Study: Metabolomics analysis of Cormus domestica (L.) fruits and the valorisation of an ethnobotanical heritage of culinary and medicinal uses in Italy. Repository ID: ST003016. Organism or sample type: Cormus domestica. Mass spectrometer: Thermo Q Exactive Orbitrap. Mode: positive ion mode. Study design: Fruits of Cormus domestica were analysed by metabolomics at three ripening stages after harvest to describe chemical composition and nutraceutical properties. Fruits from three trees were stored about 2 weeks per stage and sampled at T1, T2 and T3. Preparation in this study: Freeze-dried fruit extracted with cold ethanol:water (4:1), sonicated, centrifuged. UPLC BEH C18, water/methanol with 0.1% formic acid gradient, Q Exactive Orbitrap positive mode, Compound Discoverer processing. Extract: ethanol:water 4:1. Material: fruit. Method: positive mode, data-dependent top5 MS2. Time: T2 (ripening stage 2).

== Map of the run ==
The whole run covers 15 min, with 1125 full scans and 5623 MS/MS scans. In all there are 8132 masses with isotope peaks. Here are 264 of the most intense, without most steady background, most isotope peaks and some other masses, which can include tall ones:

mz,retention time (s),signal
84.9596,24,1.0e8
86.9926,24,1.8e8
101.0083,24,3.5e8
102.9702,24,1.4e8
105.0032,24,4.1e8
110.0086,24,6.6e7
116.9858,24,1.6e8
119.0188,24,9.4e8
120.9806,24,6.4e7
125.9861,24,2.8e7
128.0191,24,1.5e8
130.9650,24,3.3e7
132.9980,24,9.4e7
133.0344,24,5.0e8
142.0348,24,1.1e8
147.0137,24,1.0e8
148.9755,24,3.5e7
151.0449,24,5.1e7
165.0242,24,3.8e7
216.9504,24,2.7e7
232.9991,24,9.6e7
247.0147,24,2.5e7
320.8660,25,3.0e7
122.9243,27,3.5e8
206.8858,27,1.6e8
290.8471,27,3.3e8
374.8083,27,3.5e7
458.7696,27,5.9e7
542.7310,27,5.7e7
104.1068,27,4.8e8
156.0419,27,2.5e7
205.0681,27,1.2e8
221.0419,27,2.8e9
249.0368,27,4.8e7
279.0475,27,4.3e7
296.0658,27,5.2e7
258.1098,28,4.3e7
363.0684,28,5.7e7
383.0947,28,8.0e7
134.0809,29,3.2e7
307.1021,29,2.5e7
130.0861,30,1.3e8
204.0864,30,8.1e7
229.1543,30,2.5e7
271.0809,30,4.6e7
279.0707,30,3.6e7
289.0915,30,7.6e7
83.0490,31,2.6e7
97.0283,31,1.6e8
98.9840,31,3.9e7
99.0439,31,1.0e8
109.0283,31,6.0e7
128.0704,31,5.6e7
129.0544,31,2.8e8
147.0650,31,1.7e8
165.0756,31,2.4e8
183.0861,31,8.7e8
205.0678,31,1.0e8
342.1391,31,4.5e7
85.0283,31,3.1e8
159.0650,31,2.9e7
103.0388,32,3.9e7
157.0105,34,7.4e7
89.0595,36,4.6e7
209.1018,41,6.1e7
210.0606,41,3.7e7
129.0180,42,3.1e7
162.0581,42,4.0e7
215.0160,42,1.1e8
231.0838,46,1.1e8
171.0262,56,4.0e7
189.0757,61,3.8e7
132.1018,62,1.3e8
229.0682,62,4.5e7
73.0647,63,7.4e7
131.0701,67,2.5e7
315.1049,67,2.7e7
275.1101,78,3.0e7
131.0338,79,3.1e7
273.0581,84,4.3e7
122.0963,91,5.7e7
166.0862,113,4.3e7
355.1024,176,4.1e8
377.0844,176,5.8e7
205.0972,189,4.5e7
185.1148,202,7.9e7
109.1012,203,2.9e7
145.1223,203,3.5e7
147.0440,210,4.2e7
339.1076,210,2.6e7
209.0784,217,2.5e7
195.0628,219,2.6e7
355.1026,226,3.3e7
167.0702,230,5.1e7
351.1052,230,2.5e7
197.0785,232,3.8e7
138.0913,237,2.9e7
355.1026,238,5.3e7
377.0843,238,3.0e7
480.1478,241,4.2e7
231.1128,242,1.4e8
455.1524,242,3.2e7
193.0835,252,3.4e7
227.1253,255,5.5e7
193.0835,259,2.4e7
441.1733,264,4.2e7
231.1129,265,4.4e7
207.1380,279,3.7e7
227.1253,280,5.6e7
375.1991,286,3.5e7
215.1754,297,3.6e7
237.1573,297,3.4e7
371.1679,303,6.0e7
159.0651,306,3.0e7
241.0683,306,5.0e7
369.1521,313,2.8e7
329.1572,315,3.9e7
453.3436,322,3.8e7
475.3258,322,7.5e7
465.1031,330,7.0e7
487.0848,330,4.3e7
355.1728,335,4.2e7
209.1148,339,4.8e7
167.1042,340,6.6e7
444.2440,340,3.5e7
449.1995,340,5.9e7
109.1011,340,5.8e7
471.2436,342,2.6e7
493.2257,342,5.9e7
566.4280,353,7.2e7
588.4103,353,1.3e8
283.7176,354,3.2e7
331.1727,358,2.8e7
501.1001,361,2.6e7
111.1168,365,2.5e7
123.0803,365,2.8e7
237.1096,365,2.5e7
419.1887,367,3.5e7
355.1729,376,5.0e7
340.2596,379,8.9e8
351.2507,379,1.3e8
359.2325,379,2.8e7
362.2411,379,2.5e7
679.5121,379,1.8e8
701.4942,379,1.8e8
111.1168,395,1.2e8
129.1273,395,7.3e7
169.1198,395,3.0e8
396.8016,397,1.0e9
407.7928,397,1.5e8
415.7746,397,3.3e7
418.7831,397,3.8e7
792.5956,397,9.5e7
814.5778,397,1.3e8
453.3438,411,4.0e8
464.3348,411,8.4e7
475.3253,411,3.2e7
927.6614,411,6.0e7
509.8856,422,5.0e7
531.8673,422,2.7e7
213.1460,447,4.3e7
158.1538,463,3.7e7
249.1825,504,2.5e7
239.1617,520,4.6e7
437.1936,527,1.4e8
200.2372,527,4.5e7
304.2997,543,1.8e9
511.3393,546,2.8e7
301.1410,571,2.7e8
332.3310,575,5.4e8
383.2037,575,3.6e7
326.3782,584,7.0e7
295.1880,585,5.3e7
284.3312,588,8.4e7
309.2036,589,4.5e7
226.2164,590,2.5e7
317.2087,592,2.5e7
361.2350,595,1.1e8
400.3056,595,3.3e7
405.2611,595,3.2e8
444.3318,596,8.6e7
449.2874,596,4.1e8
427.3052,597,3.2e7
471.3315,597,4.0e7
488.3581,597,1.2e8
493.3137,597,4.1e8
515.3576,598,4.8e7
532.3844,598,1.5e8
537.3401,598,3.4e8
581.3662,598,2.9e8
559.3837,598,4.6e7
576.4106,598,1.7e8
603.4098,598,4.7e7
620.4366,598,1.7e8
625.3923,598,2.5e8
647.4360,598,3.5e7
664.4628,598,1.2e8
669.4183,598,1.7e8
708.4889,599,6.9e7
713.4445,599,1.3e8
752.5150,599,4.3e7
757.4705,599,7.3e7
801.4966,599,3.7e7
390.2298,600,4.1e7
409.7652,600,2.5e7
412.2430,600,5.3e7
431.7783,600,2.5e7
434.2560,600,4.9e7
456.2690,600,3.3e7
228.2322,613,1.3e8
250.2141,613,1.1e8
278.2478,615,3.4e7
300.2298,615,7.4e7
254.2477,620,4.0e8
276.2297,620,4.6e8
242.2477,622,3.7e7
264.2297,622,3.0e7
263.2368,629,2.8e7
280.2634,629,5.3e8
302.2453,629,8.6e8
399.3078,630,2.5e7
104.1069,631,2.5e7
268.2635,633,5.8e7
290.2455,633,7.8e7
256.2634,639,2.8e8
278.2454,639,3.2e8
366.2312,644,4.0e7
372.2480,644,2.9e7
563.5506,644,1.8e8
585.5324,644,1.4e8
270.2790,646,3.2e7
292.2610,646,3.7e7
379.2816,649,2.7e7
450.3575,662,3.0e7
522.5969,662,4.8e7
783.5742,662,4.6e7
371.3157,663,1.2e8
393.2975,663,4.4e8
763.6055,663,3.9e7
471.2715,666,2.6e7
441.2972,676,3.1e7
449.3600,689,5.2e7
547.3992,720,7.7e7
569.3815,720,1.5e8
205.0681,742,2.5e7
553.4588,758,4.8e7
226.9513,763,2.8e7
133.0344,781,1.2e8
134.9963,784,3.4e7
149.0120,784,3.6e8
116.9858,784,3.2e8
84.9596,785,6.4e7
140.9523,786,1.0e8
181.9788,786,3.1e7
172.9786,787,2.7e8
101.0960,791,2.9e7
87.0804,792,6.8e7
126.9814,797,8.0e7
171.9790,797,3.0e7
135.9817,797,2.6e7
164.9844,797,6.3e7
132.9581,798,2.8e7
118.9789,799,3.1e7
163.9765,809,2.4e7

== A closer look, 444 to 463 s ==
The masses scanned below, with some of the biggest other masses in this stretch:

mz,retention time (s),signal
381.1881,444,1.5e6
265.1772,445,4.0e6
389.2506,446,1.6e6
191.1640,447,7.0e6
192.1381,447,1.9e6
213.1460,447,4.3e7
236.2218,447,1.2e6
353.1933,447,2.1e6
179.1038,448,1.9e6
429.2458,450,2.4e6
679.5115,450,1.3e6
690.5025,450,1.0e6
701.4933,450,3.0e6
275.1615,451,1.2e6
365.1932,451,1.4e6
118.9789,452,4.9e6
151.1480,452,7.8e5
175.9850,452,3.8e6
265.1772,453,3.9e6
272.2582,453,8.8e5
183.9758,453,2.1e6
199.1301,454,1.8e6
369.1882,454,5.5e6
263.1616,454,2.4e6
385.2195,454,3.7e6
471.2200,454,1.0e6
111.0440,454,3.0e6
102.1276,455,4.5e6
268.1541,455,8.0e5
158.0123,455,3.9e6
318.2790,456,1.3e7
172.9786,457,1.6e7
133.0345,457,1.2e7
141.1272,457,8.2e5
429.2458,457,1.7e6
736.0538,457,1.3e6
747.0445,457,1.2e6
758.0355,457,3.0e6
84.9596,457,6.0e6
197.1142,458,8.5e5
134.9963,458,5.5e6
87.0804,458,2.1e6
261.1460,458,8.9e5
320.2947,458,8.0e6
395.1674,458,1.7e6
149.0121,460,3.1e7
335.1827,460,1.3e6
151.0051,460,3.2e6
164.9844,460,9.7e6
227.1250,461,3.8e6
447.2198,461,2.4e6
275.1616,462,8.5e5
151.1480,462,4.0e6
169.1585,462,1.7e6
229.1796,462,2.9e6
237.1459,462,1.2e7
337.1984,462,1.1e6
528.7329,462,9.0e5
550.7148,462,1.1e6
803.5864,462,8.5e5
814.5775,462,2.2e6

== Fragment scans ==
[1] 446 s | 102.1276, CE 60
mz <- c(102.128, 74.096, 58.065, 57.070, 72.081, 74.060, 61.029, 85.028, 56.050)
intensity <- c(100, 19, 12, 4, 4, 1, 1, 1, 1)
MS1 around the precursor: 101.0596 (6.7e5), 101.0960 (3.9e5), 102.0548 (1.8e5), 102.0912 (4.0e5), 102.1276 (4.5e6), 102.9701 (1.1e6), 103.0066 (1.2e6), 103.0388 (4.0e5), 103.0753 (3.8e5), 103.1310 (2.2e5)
The ion is C6H16N+. (p = 1.00). Class: Organonitrogen compounds.
Peak formulas, by exact mass: 102.128 C6H16N+ precursor; 74.096 C4H12N+; 72.081 C4H10N+; 58.065 C3H8N+; 57.070 C4H9+

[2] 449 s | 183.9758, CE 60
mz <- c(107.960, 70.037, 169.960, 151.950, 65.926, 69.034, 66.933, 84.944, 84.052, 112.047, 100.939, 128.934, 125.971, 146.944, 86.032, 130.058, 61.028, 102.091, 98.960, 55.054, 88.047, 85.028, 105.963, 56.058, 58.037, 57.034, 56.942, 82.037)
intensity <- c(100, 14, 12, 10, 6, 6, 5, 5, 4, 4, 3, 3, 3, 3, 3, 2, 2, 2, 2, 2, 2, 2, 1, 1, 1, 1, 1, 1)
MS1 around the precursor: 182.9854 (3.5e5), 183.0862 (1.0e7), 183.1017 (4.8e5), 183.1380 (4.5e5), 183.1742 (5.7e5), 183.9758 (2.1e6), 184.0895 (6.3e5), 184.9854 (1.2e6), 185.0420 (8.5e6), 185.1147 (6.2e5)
Reads as inorganic or metal-containing ion. (p = 0.80)

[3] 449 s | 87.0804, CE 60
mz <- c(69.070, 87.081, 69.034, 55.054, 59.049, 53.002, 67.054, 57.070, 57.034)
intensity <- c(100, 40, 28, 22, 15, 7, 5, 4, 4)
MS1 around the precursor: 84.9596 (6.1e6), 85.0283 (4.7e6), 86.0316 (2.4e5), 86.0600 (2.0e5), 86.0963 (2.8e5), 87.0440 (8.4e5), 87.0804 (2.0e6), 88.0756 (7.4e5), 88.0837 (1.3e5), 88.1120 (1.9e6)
Ion C5H11O+, likely [M+H]+ of C5H10O; structure open. (p = 0.97).
Peak formulas, by exact mass: 87.081 C5H11O+ precursor; 69.070 C5H9+; 59.049 C3H7O+; 57.070 C4H9+; 57.034 C3H5O+; 55.054 C4H7+
Structure candidates for C5H10O [M+H]+, most likely first: Cyclopentanol, OC1CCCC1 (0.25); 2-Methyltetrahydrofuran, CC1CCCO1 (0.05); Isoprenol, C=C(C)CCO (0.04); Tetrahydropyran, C1CCOCC1 (0.03); not listed (0.63)

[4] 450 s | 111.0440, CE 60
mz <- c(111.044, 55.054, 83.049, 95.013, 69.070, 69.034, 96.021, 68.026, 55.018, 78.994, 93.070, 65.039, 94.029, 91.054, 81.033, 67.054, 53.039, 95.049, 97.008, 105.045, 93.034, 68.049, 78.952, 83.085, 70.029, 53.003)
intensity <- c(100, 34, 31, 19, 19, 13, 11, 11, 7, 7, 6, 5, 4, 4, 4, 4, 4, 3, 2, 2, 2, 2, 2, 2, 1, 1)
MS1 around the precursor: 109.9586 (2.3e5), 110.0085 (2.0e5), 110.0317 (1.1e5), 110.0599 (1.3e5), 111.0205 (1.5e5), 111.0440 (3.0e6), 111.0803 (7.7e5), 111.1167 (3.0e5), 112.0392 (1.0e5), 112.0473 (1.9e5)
The ion is C6H7O2+. (p = 1.00).
Peak formulas, by exact mass: 111.044 C6H7O2+ precursor; 96.021 C5H4O2+•; 95.013 C5H3O2+; 93.034 C6H5O+; 83.049 C5H7O+; 81.033 C5H5O+; 69.034 C4H5O+; 67.054 C5H7+; 65.039 C5H5+; 55.054 C4H7+; 55.018 C3H3O+; 53.039 C4H5+

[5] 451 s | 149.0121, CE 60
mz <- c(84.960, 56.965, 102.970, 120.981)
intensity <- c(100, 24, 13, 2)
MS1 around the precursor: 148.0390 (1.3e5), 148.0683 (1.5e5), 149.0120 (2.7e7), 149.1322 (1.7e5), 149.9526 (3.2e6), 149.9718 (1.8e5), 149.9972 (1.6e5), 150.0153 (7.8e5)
Reads as calcium adduct ion (CaC3H9O4+). (p = 0.96)

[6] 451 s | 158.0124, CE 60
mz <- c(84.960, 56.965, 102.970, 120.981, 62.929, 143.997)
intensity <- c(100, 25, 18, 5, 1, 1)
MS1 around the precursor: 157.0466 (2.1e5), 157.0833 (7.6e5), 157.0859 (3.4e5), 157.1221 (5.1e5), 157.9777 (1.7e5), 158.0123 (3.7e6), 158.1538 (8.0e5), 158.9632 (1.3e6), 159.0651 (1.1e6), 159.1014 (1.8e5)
Reads as inorganic or metal-containing ion. (p = 0.80)

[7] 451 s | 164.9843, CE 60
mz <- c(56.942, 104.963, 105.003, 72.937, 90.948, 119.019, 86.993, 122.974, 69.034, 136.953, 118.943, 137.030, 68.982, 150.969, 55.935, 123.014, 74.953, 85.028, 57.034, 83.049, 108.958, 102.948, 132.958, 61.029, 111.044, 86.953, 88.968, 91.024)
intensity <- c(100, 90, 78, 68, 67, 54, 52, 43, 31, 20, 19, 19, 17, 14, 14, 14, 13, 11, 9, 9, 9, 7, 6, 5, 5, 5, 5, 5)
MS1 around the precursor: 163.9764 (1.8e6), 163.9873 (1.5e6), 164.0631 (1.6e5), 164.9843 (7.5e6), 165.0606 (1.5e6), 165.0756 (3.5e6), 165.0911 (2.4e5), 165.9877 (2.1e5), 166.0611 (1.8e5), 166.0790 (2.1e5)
Reads as inorganic or metal-containing ion. (p = 0.80)

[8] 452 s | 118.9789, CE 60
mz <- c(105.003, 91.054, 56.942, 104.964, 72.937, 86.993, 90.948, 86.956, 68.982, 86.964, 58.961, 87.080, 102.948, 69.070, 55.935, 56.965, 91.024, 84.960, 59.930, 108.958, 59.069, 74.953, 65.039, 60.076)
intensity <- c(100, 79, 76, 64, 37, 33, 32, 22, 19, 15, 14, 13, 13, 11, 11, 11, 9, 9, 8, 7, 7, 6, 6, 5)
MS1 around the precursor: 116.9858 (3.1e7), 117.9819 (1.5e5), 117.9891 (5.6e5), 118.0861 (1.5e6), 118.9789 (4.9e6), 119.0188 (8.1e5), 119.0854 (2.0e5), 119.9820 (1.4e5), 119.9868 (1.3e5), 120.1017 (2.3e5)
Neutral losses: C2H4 to 90.948, C2H6O to 72.937.

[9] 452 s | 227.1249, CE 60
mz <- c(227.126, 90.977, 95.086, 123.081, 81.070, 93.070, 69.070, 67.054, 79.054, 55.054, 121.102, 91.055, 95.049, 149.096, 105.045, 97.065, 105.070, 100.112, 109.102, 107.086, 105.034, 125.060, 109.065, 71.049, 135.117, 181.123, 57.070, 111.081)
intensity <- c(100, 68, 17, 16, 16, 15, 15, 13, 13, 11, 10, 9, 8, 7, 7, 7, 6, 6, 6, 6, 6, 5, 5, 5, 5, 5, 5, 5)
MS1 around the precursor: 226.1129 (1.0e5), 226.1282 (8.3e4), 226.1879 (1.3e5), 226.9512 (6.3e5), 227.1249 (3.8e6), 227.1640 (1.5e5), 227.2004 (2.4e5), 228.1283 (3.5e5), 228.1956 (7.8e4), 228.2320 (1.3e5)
Ion formula probably C10H20NaO4+. This ion alone may not settle the call. (p = 0.74).
Peak formulas, by exact mass: 227.126 C10H20NaO4+ precursor; 149.096 C10H13O+; 135.117 C10H15+; 125.060 C7H9O2+; 123.081 C8H11O+; 121.102 C9H13+; 111.081 C7H11O+; 109.102 C8H13+; 109.065 C7H9O+; 107.086 C8H11+; 105.070 C8H9+; 97.065 C6H9O+; 95.086 C7H11+; 95.049 C6H7O+; 93.070 C7H9+; 91.055 C7H7+; 81.070 C6H9+; 79.054 C6H7+; 71.049 C4H7O+; 69.070 C5H9+; 67.054 C5H7+; 57.070 C4H9+; 55.054 C4H7+

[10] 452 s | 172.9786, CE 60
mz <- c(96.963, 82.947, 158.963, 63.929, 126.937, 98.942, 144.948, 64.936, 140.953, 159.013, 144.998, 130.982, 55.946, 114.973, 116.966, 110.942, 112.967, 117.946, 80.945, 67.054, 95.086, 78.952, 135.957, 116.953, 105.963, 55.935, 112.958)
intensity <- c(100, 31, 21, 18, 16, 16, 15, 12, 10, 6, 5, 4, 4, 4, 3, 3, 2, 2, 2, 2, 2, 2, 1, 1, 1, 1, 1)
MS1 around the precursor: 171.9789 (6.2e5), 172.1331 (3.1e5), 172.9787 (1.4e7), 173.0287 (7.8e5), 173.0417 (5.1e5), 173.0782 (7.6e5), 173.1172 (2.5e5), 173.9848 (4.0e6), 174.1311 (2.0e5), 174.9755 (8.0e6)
Reads as inorganic or metal-containing ion. (p = 0.80)

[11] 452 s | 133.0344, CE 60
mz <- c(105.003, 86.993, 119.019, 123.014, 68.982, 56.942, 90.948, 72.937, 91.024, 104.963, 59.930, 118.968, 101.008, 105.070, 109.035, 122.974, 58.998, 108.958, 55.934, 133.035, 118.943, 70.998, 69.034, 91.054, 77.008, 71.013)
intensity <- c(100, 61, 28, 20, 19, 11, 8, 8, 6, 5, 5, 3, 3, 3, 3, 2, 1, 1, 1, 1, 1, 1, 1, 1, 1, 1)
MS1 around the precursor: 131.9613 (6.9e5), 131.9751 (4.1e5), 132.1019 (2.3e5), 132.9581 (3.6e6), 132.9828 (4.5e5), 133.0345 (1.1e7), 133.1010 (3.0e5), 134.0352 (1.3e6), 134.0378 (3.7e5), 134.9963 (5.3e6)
Reads as magnesium adduct ion (MgC3H9O4+). (p = 0.97)

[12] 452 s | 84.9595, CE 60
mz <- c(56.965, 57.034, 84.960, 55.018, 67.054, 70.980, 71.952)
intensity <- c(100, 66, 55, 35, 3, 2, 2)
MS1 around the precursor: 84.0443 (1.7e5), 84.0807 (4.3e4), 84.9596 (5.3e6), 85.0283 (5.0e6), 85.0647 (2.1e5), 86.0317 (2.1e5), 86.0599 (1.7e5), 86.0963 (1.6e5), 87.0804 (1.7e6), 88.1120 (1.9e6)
Reads as inorganic or metal-containing ion. (p = 0.80) The spectrum may be mixed.

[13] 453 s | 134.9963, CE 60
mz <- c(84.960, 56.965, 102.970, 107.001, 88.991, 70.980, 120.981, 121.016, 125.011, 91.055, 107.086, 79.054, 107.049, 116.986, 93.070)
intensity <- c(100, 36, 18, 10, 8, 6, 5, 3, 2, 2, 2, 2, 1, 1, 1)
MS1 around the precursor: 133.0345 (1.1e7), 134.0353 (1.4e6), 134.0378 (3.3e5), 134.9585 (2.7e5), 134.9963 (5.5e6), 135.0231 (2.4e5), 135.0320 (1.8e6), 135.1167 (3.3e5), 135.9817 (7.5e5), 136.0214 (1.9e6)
Reads as calcium adduct ion (CaC2H7O4+). (p = 0.78)

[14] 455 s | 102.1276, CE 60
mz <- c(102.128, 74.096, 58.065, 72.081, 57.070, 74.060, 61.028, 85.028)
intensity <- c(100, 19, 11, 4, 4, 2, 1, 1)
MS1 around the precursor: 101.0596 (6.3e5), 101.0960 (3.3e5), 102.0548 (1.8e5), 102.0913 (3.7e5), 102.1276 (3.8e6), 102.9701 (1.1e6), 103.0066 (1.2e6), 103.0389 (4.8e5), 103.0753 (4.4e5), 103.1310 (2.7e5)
The ion is C6H16N+. (p = 1.00). Class: Organonitrogen compounds.
Peak formulas, by exact mass: 102.128 C6H16N+ precursor; 74.096 C4H12N+; 72.081 C4H10N+; 58.065 C3H8N+; 57.070 C4H9+

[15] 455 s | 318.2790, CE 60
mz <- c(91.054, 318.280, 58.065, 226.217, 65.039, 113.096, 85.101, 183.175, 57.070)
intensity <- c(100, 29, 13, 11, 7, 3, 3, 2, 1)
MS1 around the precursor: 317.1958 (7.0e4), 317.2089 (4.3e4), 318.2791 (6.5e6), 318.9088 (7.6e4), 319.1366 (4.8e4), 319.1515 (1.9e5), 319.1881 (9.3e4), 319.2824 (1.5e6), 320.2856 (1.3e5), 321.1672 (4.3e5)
The ion is C21H36NO+. (p = 1.00). Class: Benzene and substituted derivatives.
Peak formulas, by exact mass: 318.280 C21H36NO+ precursor; 226.217 C14H28NO+; 91.054 C7H7+; 65.039 C5H5+; 58.065 C3H8N+

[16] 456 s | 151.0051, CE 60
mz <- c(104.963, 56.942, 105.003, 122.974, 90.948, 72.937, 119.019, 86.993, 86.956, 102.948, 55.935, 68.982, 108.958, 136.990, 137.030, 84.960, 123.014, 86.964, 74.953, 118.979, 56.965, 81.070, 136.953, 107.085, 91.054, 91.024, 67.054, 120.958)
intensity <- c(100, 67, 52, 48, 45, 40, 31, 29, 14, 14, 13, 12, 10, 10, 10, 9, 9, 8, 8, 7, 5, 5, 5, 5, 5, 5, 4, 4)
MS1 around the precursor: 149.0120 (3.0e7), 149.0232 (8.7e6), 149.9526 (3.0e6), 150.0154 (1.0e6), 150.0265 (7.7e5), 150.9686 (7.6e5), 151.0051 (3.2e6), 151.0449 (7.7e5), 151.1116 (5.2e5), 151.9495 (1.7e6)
Reads as inorganic or metal-containing ion. (p = 0.80) The spectrum may be mixed.

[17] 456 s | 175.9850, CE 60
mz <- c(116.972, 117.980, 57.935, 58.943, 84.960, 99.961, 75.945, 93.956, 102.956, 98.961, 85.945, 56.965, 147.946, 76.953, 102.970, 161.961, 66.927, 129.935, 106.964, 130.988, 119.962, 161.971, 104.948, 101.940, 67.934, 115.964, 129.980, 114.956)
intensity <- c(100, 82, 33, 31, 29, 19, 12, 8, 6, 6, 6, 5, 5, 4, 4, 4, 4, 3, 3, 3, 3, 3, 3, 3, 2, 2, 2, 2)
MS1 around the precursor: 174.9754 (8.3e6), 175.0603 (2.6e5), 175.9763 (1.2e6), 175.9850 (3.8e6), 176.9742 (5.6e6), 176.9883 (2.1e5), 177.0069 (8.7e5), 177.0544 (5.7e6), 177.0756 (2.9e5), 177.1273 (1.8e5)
Reads as inorganic or metal-containing ion. (p = 0.80)

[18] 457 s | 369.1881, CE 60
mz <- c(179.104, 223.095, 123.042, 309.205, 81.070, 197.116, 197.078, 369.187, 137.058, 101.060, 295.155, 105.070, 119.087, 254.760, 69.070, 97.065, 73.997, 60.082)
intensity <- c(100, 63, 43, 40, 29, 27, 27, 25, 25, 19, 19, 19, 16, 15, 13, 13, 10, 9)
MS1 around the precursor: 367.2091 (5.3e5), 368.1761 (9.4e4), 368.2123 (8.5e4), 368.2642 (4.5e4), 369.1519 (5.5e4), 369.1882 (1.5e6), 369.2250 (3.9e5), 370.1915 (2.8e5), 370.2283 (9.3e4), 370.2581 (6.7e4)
Ion C17H30NaO7+, likely [M+Na]+ of C17H30O7; structure open. This scan alone may not settle the call. (p = 0.78).
Peak formulas, by exact mass: 369.187 C17H30NaO7+ precursor; 295.155 C16H23O5+; 223.095 C10H16NaO4+; 197.116 C9H18NaO3+; 197.078 C8H14NaO4+; 179.104 C9H16NaO2+; 137.058 C6H10NaO2+; 123.042 C5H8NaO2+; 105.070 C8H9+; 101.060 C5H9O2+; 97.065 C6H9O+; 81.070 C6H9+; 69.070 C5H9+

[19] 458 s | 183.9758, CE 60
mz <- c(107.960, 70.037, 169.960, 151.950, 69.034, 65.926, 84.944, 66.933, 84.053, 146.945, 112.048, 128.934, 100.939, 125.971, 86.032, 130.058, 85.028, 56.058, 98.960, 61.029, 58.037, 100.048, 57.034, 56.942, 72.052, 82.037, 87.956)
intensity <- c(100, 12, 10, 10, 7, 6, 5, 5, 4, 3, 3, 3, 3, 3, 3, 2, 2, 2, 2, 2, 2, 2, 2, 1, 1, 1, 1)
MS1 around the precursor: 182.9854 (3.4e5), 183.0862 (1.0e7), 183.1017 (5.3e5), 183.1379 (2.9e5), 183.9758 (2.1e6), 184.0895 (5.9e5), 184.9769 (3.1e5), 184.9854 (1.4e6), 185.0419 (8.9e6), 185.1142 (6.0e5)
Reads as inorganic or metal-containing ion. (p = 0.80)

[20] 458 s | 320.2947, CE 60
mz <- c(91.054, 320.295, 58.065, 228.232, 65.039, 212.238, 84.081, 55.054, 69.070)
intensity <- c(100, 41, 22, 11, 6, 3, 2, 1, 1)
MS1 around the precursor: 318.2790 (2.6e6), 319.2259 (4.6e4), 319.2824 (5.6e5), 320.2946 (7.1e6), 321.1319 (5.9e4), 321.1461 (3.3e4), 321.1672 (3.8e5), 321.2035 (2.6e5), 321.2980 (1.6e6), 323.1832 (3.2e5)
Ion C21H38NO+, likely [M]+ of C21H38NO; structure open. (p = 0.96). Class: Benzene and substituted derivatives.
Peak formulas, by exact mass: 320.295 C21H38NO+ precursor; 228.232 C14H30NO+; 91.054 C7H7+; 65.039 C5H5+; 58.065 C3H8N+

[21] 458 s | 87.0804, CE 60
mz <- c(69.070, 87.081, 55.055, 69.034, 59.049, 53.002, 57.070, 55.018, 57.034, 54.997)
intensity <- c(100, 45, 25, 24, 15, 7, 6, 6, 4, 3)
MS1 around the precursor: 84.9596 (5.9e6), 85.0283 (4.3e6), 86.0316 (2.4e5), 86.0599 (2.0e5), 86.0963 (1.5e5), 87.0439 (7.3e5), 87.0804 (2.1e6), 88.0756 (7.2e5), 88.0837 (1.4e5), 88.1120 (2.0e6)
Ion C5H11O+, likely [M+H]+ of C5H10O; structure open. (p = 0.96).
Peak formulas, by exact mass: 87.081 C5H11O+ precursor; 69.070 C5H9+; 59.049 C3H7O+; 57.070 C4H9+; 55.055 C4H7+
Structure candidates for C5H10O [M+H]+, most likely first: Cyclopentanol, OC1CCCC1 (0.25); 2-Methyltetrahydrofuran, CC1CCCO1 (0.05); Isoprenol, C=C(C)CCO (0.04); Tetrahydropyran, C1CCOCC1 (0.03); not listed (0.63)

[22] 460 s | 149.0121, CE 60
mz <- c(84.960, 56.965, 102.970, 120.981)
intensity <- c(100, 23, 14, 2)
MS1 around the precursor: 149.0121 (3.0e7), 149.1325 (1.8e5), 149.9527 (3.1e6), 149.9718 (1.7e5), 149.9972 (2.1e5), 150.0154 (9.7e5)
Reads as calcium adduct ion (CaC3H9O4+). (p = 0.96)

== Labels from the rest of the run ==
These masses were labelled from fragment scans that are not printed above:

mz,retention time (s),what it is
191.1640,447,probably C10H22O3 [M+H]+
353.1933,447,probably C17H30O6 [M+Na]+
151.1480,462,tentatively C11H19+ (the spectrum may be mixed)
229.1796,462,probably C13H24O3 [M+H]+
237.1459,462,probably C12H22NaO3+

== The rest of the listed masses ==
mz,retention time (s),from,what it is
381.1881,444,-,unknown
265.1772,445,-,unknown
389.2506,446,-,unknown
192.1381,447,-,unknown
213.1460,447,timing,probably [M+Na]+ of the molecule that gives 191.1640 (C10H22O3)
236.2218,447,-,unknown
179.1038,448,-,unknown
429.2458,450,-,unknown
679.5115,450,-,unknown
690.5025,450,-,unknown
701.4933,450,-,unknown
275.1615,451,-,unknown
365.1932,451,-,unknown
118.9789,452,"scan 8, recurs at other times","unknown (perhaps background, or a peak's tail)"
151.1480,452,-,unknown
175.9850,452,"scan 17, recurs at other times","probably an inorganic or metal-containing ion (perhaps background, or a peak's tail)"
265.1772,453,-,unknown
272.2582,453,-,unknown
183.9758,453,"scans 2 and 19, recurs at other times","probably an inorganic or metal-containing ion (perhaps background, or a peak's tail)"
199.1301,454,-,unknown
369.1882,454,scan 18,probably C17H30O7 [M+Na]+
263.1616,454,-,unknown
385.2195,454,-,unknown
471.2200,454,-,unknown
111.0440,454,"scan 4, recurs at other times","C6H7O2+ (perhaps background, or a peak's tail)"
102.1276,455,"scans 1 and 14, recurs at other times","C6H16N+ (perhaps background, or a peak's tail)"
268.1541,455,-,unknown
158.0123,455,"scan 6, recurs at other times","probably an inorganic or metal-containing ion (perhaps background, or a peak's tail)"
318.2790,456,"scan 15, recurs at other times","C21H36NO+ (perhaps background, or a peak's tail)"
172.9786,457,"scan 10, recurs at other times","probably an inorganic or metal-containing ion (perhaps background, or a peak's tail)"
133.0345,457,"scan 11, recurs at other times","probably a magnesium adduct ion (perhaps background, or a peak's tail)"
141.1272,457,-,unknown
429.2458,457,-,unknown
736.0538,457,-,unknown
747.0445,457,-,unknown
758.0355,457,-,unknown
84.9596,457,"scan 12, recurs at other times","probably an inorganic or metal-containing ion (perhaps background, or a peak's tail)"
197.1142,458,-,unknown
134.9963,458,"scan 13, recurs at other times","probably a calcium adduct ion (perhaps background, or a peak's tail)"
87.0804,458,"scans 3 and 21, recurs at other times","probably C5H10O [M+H]+ (perhaps background, or a peak's tail)"
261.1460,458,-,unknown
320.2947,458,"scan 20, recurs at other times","probably C21H38NO [M]+ (perhaps background, or a peak's tail)"
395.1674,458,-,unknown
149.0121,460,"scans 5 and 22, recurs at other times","probably a calcium adduct ion (perhaps background, or a peak's tail)"
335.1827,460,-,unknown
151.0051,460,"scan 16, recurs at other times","probably an inorganic or metal-containing ion (perhaps background, or a peak's tail)"
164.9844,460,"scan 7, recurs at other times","probably an inorganic or metal-containing ion (perhaps background, or a peak's tail)"
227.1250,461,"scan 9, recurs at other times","tentatively C10H20NaO4+ (perhaps background, or a peak's tail)"
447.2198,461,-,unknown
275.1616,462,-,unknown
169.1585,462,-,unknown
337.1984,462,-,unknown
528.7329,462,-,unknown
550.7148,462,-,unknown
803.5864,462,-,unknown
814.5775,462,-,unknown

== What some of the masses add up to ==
- At 447 s, 2 masses probably come from one molecule, C10H22O3: 191.1640 [M+H]+ and 213.1460 [M+Na]+.